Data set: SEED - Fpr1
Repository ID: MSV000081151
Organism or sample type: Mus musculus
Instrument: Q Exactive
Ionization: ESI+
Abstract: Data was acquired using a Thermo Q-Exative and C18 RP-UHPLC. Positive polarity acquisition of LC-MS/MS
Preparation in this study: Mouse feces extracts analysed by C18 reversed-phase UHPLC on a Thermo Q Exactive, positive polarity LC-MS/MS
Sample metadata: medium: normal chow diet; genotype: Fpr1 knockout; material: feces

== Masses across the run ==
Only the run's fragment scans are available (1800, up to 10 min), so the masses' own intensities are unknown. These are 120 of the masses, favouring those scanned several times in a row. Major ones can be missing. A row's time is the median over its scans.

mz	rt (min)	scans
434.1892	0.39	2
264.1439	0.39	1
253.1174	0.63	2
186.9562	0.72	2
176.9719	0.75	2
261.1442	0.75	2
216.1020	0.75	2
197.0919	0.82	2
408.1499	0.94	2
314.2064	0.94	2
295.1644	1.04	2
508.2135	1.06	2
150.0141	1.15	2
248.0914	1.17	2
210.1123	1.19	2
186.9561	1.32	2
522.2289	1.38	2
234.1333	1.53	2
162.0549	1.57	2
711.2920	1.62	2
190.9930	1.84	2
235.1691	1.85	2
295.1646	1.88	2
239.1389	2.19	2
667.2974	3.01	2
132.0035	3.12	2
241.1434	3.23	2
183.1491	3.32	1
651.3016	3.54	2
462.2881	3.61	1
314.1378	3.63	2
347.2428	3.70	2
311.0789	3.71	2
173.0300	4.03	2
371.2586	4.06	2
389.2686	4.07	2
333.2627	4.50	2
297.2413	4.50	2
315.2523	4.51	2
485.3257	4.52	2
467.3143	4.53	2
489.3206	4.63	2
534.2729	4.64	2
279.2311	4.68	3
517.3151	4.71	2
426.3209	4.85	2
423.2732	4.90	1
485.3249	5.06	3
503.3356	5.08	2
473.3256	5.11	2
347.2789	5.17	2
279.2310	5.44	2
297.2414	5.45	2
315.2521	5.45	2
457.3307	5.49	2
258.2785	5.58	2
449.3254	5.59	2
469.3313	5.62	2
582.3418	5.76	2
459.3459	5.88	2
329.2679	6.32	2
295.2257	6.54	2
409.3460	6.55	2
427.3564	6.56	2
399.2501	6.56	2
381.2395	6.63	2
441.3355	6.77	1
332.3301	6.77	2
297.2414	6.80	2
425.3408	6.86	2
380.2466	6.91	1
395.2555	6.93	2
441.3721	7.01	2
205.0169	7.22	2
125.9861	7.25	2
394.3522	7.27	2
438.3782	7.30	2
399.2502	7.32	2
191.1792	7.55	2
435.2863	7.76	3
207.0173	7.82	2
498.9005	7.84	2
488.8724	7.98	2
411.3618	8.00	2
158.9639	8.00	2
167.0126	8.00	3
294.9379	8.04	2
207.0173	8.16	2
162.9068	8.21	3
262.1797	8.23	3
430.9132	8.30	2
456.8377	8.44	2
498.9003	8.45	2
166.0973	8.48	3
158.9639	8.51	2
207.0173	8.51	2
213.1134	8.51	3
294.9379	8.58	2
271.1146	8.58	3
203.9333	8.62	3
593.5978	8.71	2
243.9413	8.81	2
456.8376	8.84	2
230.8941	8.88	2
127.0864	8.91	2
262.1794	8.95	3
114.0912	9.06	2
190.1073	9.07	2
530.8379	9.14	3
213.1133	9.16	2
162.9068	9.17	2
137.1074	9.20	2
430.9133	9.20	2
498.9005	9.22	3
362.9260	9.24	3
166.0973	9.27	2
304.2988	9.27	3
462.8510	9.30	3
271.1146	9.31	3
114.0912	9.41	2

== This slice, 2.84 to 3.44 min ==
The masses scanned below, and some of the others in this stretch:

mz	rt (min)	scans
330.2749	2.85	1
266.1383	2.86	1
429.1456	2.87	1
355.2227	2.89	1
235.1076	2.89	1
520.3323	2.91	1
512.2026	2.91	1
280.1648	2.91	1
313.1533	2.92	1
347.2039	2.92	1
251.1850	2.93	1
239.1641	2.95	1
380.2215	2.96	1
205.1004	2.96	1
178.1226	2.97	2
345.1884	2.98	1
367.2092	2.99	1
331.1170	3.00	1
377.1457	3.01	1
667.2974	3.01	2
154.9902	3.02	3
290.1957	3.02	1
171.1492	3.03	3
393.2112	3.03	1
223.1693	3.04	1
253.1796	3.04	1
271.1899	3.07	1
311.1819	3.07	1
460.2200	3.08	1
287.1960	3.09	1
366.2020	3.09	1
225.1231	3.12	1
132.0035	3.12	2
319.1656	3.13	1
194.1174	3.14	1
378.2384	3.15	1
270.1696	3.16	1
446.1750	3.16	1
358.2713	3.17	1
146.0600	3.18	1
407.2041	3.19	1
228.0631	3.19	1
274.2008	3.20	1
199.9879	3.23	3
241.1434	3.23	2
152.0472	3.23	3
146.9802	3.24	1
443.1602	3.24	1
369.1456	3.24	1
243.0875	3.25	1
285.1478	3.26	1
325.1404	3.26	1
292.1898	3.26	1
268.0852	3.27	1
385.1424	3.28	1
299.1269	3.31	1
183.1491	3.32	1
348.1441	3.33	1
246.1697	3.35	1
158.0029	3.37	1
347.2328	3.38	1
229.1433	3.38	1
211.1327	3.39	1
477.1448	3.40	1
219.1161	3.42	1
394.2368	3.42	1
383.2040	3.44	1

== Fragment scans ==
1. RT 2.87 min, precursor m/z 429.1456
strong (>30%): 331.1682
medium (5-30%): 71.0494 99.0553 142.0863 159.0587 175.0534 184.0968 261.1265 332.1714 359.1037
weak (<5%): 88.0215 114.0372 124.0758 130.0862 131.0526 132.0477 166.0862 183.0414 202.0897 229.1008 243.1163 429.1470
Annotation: C15H30N2O8PS+; most likely C15H29N2O8PS as [M+H]+. No structure assigned. Likely class: Carboxylic acids and derivatives.
Ranked candidates for C15H29N2O8PS [M+H]+:
- butanoyl-4'-phosphopantetheine, CCCC(=O)SCCNC(=O)CCNC(=O)C(O)C(C)(C)COP(=O)(O)O 0.48
- other 0.52
Peak formulas, by exact mass:
- m/z 71.0494 C4H7O+
- m/z 88.0215 C3H6NS+
- m/z 99.0553 C4H7N2O+
- m/z 132.0477 C5H10NOS+
- m/z 142.0863 C7H12NO2+
- m/z 159.0587 C6H11N2OS+
- m/z 183.0414 C5H12O5P+
- m/z 184.0968 C9H14NO3+
- m/z 243.1163 C11H19N2O2S+
- m/z 331.1682 C15H27N2O4S+
- m/z 359.1037 C11H24N2O7PS+
- m/z 429.1470 precursor

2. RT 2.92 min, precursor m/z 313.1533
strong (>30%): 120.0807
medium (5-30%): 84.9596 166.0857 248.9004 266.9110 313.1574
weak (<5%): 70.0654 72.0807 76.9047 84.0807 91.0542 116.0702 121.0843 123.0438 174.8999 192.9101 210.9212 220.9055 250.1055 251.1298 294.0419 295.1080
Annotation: [M+H]+, C18H20N2O3, NC(Cc1ccccc1)C(=O)NC(Cc1ccccc1)C(=O)O, Phe-Phe [level 2] No standard was run, so an isomer is possible. Belongs to Organic acids and derivatives > Carboxylic acids and derivatives.
Peak formulas, by exact mass:
- m/z 70.0654 C4H8N+
- m/z 84.0807 C5H10N+
- m/z 120.0807 C8H10N+ phenylalanine immonium
- m/z 123.0438 C7H7O2+
- m/z 166.0857 C9H12NO2+ from *NC(Cc1ccccc1)C(=O)O
- m/z 313.1574 precursor

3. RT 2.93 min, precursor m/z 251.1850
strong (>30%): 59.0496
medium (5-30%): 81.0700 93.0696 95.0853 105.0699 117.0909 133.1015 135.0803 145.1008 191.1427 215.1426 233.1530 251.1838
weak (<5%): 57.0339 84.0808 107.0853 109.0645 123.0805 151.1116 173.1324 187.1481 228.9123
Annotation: C12H27O5+; most likely C12H26O5 as [M+H]+. No structure assigned. Likely class: Organooxygen compounds.
Ranked candidates for C12H26O5 [M+H]+:
- Tetrapropylene glycol, CC(O)COC(C)COC(C)COC(C)CO 0.48
- CC(O)COCC(C)OC(C)COCC(C)O 0.05
- 1-[2-[2-(2-hydroxypropoxy)propoxy]propoxy]propan-2-ol, CC(O)COCC(C)OCC(C)OCC(C)O 0.04
- CC(O)COC(C)COCC(C)OCC(C)O 0.04
- other 0.39
Peak formulas, by exact mass:
- m/z 57.0339 C3H5O+
- m/z 59.0496 C3H7O+
- m/z 81.0700 C6H9+
- m/z 93.0696 C7H9+
- m/z 95.0853 C7H11+
- m/z 105.0699 C8H9+
- m/z 107.0853 C8H11+
- m/z 117.0909 C6H13O2+
- m/z 123.0805 C8H11O+
- m/z 133.1015 C10H13+
- m/z 135.0803 C9H11O+
- m/z 151.1116 C10H15O+
- m/z 251.1838 precursor

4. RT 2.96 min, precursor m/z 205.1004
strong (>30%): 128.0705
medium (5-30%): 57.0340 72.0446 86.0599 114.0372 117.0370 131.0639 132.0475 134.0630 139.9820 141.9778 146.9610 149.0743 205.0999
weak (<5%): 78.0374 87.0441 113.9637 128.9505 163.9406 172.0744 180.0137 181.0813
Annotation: C8H17N2O2S+; most likely C8H16N2O2S as [M+H]+. No structure assigned. Likely class: Carboxylic acids and derivatives.
Ranked candidates for C8H16N2O2S [M+H]+:
- CCC(=O)NCCC(=O)NCCS (in silico) 0.10
- other 0.90
Peak formulas, by exact mass:
- m/z 57.0340 C3H5O+
- m/z 72.0446 C3H6NO+
- m/z 78.0374 C2H8NS+
- m/z 86.0599 C4H8NO+
- m/z 114.0372 C5H8NS+
- m/z 117.0370 C5H9OS+
- m/z 128.0705 C6H10NO2+
- m/z 131.0639 C5H11N2S+
- m/z 132.0475 C5H10NOS+
- m/z 134.0630 C5H12NOS+
- m/z 149.0743 C5H13N2OS+
- m/z 205.0999 precursor

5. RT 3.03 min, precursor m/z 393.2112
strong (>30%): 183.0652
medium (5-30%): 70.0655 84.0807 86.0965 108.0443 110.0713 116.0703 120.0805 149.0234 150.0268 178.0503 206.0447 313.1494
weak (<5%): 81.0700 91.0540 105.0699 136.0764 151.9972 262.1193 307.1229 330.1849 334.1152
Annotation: [M+H]+ of C19H28N4O5; a weak lead is Phe-Leu-Asn, CC(C)CC(NC(=O)C(N)Cc1ccccc1)C(=O)NC(CC(N)=O)C(=O)O or something close to it. Likely class: Polypeptides.
Peak formulas, by exact mass:
- m/z 70.0655 C4H8N+
- m/z 81.0700 C6H9+
- m/z 84.0807 C5H10N+
- m/z 86.0965 C5H12N+
- m/z 91.0540 C7H7+
- m/z 105.0699 C8H9+
- m/z 108.0443 C6H6NO+
- m/z 110.0713 C5H8N3+
- m/z 116.0703 C5H10NO2+
- m/z 120.0805 C8H10N+
- m/z 136.0764 C8H10NO+
- m/z 149.0234 C8H5O3+
- m/z 178.0503 C9H8NO3+
- m/z 183.0652 C9H11O4+
- m/z 206.0447 C10H8NO4+
- m/z 262.1193 C13H16N3O3+
- m/z 313.1494 C13H21N4O5+

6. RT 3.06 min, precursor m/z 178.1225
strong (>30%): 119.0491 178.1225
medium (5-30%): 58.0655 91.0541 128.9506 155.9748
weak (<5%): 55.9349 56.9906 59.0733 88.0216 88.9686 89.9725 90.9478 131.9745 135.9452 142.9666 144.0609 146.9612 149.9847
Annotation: Ion formula C11H16NO+; adduct and structure open.
Ranked candidates for C11H16NO [M]+:
- (2-formylphenyl)methyl-trimethylazanium, C[N+](C)(C)Cc1ccccc1C=O 0.28
- trimethyl(phenacyl)azanium, C[N+](C)(C)CC(=O)c1ccccc1 0.17
- (3-formylphenyl)methyl-trimethylazanium, C[N+](C)(C)Cc1cccc(C=O)c1 0.11
- (4-formylphenyl)methyl-trimethylazanium, C[N+](C)(C)Cc1ccc(C=O)cc1 0.07
- other 0.37
Peak formulas, by exact mass:
- m/z 58.0655 C3H8N+
- m/z 91.0541 C7H7+
- m/z 119.0491 C8H7O+
- m/z 178.1225 precursor

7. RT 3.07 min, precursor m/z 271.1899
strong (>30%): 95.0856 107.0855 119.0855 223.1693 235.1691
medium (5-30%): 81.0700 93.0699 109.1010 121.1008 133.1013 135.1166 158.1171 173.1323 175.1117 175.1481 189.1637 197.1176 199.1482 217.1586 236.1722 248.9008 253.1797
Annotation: C15H27O4+; most likely C15H26O4 as [M+H]+. No structure assigned.
Ranked candidates for C15H26O4 [M+H]+:
- CC1CCC2C(C)(C)CC(C)(CO)C2(O)C1C(=O)O 0.05
- CC1(CO)C(O)CCC2(C)C1CCCC21OCCO1 0.05
- other 0.90
Peak formulas, by exact mass:
- m/z 81.0700 C6H9+
- m/z 93.0699 C7H9+
- m/z 95.0856 C7H11+
- m/z 107.0855 C8H11+
- m/z 109.1010 C8H13+
- m/z 119.0855 C9H11+
- m/z 121.1008 C9H13+
- m/z 133.1013 C10H13+
- m/z 135.1166 C10H15+
- m/z 173.1323 C13H17+
- m/z 175.1117 C12H15O+
- m/z 175.1481 C13H19+
- m/z 189.1637 C14H21+
- m/z 197.1176 C11H17O3+
- m/z 199.1482 C15H19+
- m/z 217.1586 C15H21O+
- m/z 223.1693 C14H23O2+
- m/z 235.1691 C15H23O2+
- m/z 253.1797 C15H25O3+

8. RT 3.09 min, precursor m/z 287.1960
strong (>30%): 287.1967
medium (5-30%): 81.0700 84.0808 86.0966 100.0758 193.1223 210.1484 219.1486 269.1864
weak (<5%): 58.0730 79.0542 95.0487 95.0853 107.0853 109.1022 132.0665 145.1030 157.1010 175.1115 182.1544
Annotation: Best ion formula, uncertain: C14H27N2O4+.
Peak formulas, by exact mass:
- m/z 79.0542 C6H7+
- m/z 81.0700 C6H9+
- m/z 84.0808 C5H10N+
- m/z 86.0966 C5H12N+
- m/z 95.0487 C6H7O+
- m/z 95.0853 C7H11+
- m/z 100.0758 C5H10NO+
- m/z 107.0853 C8H11+
- m/z 157.1010 C12H13+
- m/z 175.1115 C12H15O+
- m/z 182.1544 C11H20NO+
- m/z 193.1223 C12H17O2+
- m/z 210.1484 C12H20NO2+
- m/z 219.1486 C13H19N2O+
- m/z 269.1864 C14H25N2O3+
- m/z 287.1967 precursor

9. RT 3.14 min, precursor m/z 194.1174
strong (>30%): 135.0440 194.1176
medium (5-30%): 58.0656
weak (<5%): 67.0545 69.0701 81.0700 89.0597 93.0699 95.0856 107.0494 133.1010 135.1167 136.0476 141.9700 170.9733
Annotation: Ion formula C11H16NO2+; adduct and structure open.
Peak formulas, by exact mass:
- m/z 58.0656 C3H8N+
- m/z 81.0700 C6H9+
- m/z 107.0494 C7H7O+
- m/z 135.0440 C8H7O2+
- m/z 194.1176 precursor

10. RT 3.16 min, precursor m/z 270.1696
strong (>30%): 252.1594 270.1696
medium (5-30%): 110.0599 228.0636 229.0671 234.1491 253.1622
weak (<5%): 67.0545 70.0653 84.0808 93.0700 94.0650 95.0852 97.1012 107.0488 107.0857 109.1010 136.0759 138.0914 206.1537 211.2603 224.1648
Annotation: C14H24NO4+; most likely C14H23NO4 as [M+H]+. No structure assigned.
Peak formulas, by exact mass:
- m/z 110.0599 C6H8NO+
- m/z 234.1491 C14H20NO2+
- m/z 252.1594 C14H22NO3+
- m/z 270.1696 precursor

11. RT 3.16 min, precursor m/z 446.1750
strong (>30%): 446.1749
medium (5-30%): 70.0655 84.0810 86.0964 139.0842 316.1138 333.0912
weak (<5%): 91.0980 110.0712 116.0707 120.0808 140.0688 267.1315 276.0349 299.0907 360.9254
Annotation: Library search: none. Formula: undetermined. Small ions: 120.0808 C8H10N+, 116.0707 C5H10NO2+, 86.0964 C5H12N+, 84.0810 C5H10N+, 70.0655 C4H8N+. Often a marker: 120.0808 (phenylalanine immonium), 86.0964 (leucine or isoleucine immonium), 84.0810 (lysine or pipecolate immonium); isomers are possible.

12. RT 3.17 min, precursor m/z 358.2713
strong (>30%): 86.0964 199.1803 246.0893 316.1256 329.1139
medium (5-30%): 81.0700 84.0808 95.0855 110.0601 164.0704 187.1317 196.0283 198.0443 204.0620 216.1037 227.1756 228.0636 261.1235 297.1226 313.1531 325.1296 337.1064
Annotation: C18H36N3O4+; most likely C18H35N3O4 as [M+H]+. No structure assigned. This scan alone may not settle the call.
Ranked candidates for C18H35N3O4 [M+H]+:
- Leu-leu-leu, CC(C)CC(N)C(=O)NC(CC(C)C)C(=O)NC(CC(C)C)C(=O)O 0.12
- Ile-Ile-Ile, CCC(C)C(N)C(=O)NC(C(=O)NC(C(=O)O)C(C)CC)C(C)CC 0.03
- other 0.85
Peak formulas, by exact mass:
- m/z 81.0700 C6H9+
- m/z 84.0808 C5H10N+
- m/z 86.0964 C5H12N+
- m/z 95.0855 C7H11+
- m/z 110.0601 C6H8NO+
- m/z 164.0704 C9H10NO2+
- m/z 199.1803 C11H23N2O+
- m/z 227.1756 C12H23N2O2+

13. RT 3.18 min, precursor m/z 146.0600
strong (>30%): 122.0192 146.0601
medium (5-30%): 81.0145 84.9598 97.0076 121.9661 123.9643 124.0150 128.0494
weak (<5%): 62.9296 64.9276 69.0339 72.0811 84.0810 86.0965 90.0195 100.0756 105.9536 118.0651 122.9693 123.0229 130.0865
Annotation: Best ion formula, uncertain: C9H8NO+.

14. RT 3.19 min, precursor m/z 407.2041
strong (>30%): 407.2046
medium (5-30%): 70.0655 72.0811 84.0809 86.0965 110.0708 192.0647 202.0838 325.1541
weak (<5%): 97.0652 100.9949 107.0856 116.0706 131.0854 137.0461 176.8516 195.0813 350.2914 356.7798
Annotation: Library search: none. Formula: undetermined. Small ions: 131.0854 C10H11+, 116.0706 C5H10NO2+, 110.0708 C5H8N3+, 107.0856 C8H11+, 97.0652 C6H9O+, 86.0965 C5H12N+, 84.0809 C5H10N+, 72.0811 C4H10N+, 70.0655 C4H8N+. Often a marker: 110.0708 (histidine immonium), 86.0965 (leucine or isoleucine immonium), 84.0809 (lysine or pipecolate immonium); isomers are possible.

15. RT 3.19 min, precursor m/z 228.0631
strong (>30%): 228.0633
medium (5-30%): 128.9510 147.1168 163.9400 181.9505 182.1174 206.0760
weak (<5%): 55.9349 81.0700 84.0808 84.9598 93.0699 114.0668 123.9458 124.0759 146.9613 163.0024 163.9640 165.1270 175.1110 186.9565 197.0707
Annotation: Reads as inorganic or metal-containing ion. This scan alone may not settle the call.

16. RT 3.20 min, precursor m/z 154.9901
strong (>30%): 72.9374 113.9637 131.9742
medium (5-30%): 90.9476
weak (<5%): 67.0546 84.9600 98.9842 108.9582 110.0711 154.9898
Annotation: Reads as inorganic or metal-containing ion.

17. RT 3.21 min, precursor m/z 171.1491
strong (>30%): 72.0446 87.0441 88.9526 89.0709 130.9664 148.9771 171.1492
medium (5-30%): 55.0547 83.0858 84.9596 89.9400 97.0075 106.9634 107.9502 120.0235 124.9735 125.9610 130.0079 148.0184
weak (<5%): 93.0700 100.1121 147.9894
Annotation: C9H19N2O+; most likely C9H18N2O as [M+H]+. No structure assigned. Much of the strong signal is not assigned to this ion.

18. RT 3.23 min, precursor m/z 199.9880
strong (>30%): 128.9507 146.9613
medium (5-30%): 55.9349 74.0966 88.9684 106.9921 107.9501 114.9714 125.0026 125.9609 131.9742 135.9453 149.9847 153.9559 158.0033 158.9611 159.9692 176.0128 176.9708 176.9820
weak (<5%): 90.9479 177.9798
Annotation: Reads as inorganic or metal-containing ion.

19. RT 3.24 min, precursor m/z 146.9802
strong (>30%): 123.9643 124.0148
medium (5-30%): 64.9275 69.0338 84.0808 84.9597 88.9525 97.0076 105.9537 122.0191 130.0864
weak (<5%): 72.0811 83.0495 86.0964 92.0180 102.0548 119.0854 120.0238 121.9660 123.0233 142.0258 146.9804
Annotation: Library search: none. Formula: undetermined.

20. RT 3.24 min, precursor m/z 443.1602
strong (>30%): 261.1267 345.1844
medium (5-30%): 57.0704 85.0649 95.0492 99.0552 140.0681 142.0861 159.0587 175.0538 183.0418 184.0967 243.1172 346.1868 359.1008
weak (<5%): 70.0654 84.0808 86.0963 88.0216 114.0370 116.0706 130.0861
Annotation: C16H32N2O8PS+; most likely C16H31N2O8PS as [M+H]+. No structure assigned. Likely class: Carboxylic acids and derivatives.
Peak formulas, by exact mass:
- m/z 57.0704 C4H9+
- m/z 85.0649 C5H9O+
- m/z 95.0492 C6H7O+
- m/z 99.0552 C4H7N2O+
- m/z 142.0861 C7H12NO2+
- m/z 159.0587 C6H11N2OS+
- m/z 183.0418 C5H12O5P+
- m/z 184.0967 C9H14NO3+
- m/z 261.1267 C11H21N2O3S+
- m/z 345.1844 C16H29N2O4S+

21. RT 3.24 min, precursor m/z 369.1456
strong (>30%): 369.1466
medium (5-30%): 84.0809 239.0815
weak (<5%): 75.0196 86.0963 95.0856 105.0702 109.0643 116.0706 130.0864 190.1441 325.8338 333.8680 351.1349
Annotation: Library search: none. Candidate ion formulas, none certain: C20H21N2O5+, score 0.32. Losses from the precursor: H2O to 351.1349. Small ions: 130.0864 C6H12NO2+, 116.0706 C5H10NO2+, 105.0702 C8H9+, 95.0856 C7H11+, 86.0963 C5H12N+, 84.0809 C5H10N+. Often a marker: 86.0963 (leucine or isoleucine immonium), 84.0809 (lysine or pipecolate immonium); isomers are possible.

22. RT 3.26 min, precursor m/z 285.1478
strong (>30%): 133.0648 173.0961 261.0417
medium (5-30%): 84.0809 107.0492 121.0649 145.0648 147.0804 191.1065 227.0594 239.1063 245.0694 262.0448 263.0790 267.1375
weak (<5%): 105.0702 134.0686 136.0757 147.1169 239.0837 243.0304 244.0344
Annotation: C18H21O3+; most likely C18H20O3 as [M+H]+. No structure assigned.
Ranked candidates for C18H20O3 [M+H]+:
- CC1c2cc(CCCO)ccc2OC1c1ccc(O)cc1 0.16
- CC(O)Cc1ccc2c(c1)C(C)C(c1ccc(O)cc1)O2 0.10
- other 0.74
Peak formulas, by exact mass:
- m/z 107.0492 C7H7O+
- m/z 121.0649 C8H9O+
- m/z 133.0648 C9H9O+
- m/z 145.0648 C10H9O+
- m/z 147.0804 C10H11O+
- m/z 173.0961 C12H13O+
- m/z 191.1065 C12H15O2+
- m/z 239.1063 C16H15O2+
- m/z 267.1375 C18H19O2+

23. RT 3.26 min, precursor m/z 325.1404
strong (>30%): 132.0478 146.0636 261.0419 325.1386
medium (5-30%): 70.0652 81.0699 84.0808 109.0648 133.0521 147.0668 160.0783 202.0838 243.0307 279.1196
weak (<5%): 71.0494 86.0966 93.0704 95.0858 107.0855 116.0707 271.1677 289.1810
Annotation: Ion formula C18H22NaO4+; adduct and structure open. This ion alone may not settle the call. Much of the strong signal is not assigned to this ion.

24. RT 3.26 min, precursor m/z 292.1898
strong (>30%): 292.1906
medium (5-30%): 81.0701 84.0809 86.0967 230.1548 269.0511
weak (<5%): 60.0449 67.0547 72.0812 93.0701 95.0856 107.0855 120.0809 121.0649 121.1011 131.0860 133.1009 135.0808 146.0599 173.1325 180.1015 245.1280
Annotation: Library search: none. Formula: undetermined. Small ions: 173.1325 C13H17+, 135.0808 C9H11O+, 133.1009 C10H13+, 131.0860 C10H11+, 121.1011 C9H13+, 121.0649 C8H9O+, 120.0809 C8H10N+, 107.0855 C8H11+, 95.0856 C7H11+, 93.0701 C7H9+, 86.0967 C5H12N+, 84.0809 C5H10N+, 81.0701 C6H9+, 72.0812 C4H10N+, 67.0547 C5H7+, 60.0449 C2H6NO+. Often a marker: 120.0809 (phenylalanine immonium), 86.0967 (leucine or isoleucine immonium), 84.0809 (lysine or pipecolate immonium); isomers are possible.

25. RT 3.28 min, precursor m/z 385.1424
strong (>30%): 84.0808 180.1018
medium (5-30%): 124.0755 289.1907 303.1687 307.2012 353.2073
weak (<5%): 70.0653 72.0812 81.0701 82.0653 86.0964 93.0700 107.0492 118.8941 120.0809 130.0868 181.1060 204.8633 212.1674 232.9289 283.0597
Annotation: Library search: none. Candidate ion formulas, none certain: C17H25N2O6S+, score 0.11. Small ions: 84.0808 C5H10N+. Often a marker: 84.0808 (lysine or pipecolate immonium); isomers are possible.

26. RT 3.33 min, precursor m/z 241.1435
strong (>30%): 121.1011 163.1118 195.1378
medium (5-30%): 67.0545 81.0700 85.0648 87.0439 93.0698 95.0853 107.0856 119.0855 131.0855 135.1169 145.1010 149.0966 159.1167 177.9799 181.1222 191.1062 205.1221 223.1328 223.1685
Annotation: C13H21O4+; most likely C13H20O4 as [M+H]+. No structure assigned.
Peak formulas, by exact mass:
- m/z 67.0545 C5H7+
- m/z 81.0700 C6H9+
- m/z 85.0648 C5H9O+
- m/z 87.0439 C4H7O2+
- m/z 93.0698 C7H9+
- m/z 95.0853 C7H11+
- m/z 107.0856 C8H11+
- m/z 119.0855 C9H11+
- m/z 121.1011 C9H13+
- m/z 131.0855 C10H11+
- m/z 135.1169 C10H15+
- m/z 145.1010 C11H13+
- m/z 149.0966 C10H13O+
- m/z 159.1167 C12H15+
- m/z 163.1118 C11H15O+
- m/z 181.1222 C11H17O2+
- m/z 191.1062 C12H15O2+
- m/z 195.1378 C12H19O2+
- m/z 205.1221 C13H17O2+
- m/z 223.1328 C13H19O3+

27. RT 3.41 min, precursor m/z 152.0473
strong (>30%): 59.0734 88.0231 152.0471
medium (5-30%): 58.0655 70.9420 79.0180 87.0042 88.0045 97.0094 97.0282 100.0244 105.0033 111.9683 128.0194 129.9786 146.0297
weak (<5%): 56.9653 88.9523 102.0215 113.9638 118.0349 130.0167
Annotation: Best ion formula, uncertain: C6H11KNO+. This ion alone may not settle the call.

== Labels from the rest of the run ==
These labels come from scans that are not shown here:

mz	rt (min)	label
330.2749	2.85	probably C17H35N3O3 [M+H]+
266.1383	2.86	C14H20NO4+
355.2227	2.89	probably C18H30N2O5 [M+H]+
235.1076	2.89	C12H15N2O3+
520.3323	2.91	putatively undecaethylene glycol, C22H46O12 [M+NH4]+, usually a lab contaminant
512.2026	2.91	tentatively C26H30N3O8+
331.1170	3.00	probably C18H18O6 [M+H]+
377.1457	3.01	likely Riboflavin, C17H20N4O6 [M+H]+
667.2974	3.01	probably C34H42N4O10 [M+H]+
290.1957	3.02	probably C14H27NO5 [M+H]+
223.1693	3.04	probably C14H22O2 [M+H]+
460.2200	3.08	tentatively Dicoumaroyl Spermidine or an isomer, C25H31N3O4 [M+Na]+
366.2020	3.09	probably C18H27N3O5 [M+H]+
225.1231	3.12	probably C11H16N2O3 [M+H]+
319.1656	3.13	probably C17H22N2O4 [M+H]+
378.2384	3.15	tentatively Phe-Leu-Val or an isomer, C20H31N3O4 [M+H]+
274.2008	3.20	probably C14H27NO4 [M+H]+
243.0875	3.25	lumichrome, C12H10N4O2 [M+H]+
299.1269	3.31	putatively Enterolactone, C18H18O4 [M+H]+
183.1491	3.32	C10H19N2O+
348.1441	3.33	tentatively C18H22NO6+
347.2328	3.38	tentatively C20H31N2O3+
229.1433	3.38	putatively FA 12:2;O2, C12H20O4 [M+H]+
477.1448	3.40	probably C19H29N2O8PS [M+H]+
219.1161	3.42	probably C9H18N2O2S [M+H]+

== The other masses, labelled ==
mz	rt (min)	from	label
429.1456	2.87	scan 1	probably C15H29N2O8PS [M+H]+
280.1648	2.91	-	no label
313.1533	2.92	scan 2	putatively Phe-Phe, C18H20N2O3 [M+H]+
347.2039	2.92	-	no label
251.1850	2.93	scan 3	probably C12H26O5 [M+H]+
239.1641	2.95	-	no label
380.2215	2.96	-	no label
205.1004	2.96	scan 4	probably C8H16N2O2S [M+H]+
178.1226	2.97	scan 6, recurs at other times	C11H16NO+ (perhaps background, or a peak's tail)
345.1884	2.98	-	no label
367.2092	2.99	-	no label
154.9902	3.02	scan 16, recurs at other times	probably an inorganic or metal-containing ion (perhaps background, or a peak's tail)
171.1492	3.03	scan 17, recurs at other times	probably C9H18N2O [M+H]+ (the spectrum may be mixed) (perhaps background, or a peak's tail)
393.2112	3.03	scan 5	tentatively Phe-Leu-Asn or an isomer, C19H28N4O5 [M+H]+
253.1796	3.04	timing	probably [M+H-H2O]+ of the molecule that gives 271.1899 (C15H26O4)
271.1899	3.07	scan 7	probably C15H26O4 [M+H]+
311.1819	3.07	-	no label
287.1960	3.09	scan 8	tentatively C14H27N2O4+
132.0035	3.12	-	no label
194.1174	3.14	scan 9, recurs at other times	C11H16NO2+ (perhaps background, or a peak's tail)
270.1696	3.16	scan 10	probably C14H23NO4 [M+H]+
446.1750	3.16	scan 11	no label
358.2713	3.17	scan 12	probably C18H35N3O4 [M+H]+
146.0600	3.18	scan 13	tentatively C9H8NO+
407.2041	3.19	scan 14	no label
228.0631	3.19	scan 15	probably an inorganic or metal-containing ion
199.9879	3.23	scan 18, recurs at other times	probably an inorganic or metal-containing ion (perhaps background, or a peak's tail)
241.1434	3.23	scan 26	probably C13H20O4 [M+H]+
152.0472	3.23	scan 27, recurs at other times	tentatively C6H11KNO+ (perhaps background, or a peak's tail)
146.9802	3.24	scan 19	no label
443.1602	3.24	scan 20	probably C16H31N2O8PS [M+H]+
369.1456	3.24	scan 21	no label
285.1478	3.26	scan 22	probably C18H20O3 [M+H]+
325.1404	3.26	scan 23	probably C18H22NaO4+ (the spectrum may be mixed)
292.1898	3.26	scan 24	no label
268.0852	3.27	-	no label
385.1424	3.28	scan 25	no label
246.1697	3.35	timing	probably [M+NH4]+ of the molecule that gives 229.1433 (putatively FA 12:2;O2)
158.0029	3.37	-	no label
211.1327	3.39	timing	probably [M+H-H2O]+ of the molecule that gives 229.1433 (putatively FA 12:2;O2)
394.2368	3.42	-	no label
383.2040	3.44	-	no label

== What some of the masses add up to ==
- At 3.07 min, 2 masses probably come from one molecule, C15H26O4: 271.1899 [M+H]+ and 253.1796 [M+H-H2O]+.
- At 3.38 min, 3 masses probably come from one molecule, putatively FA 12:2;O2 (C12H20O4): 229.1433 [M+H]+, 246.1697 [M+NH4]+ and 211.1327 [M+H-H2O]+.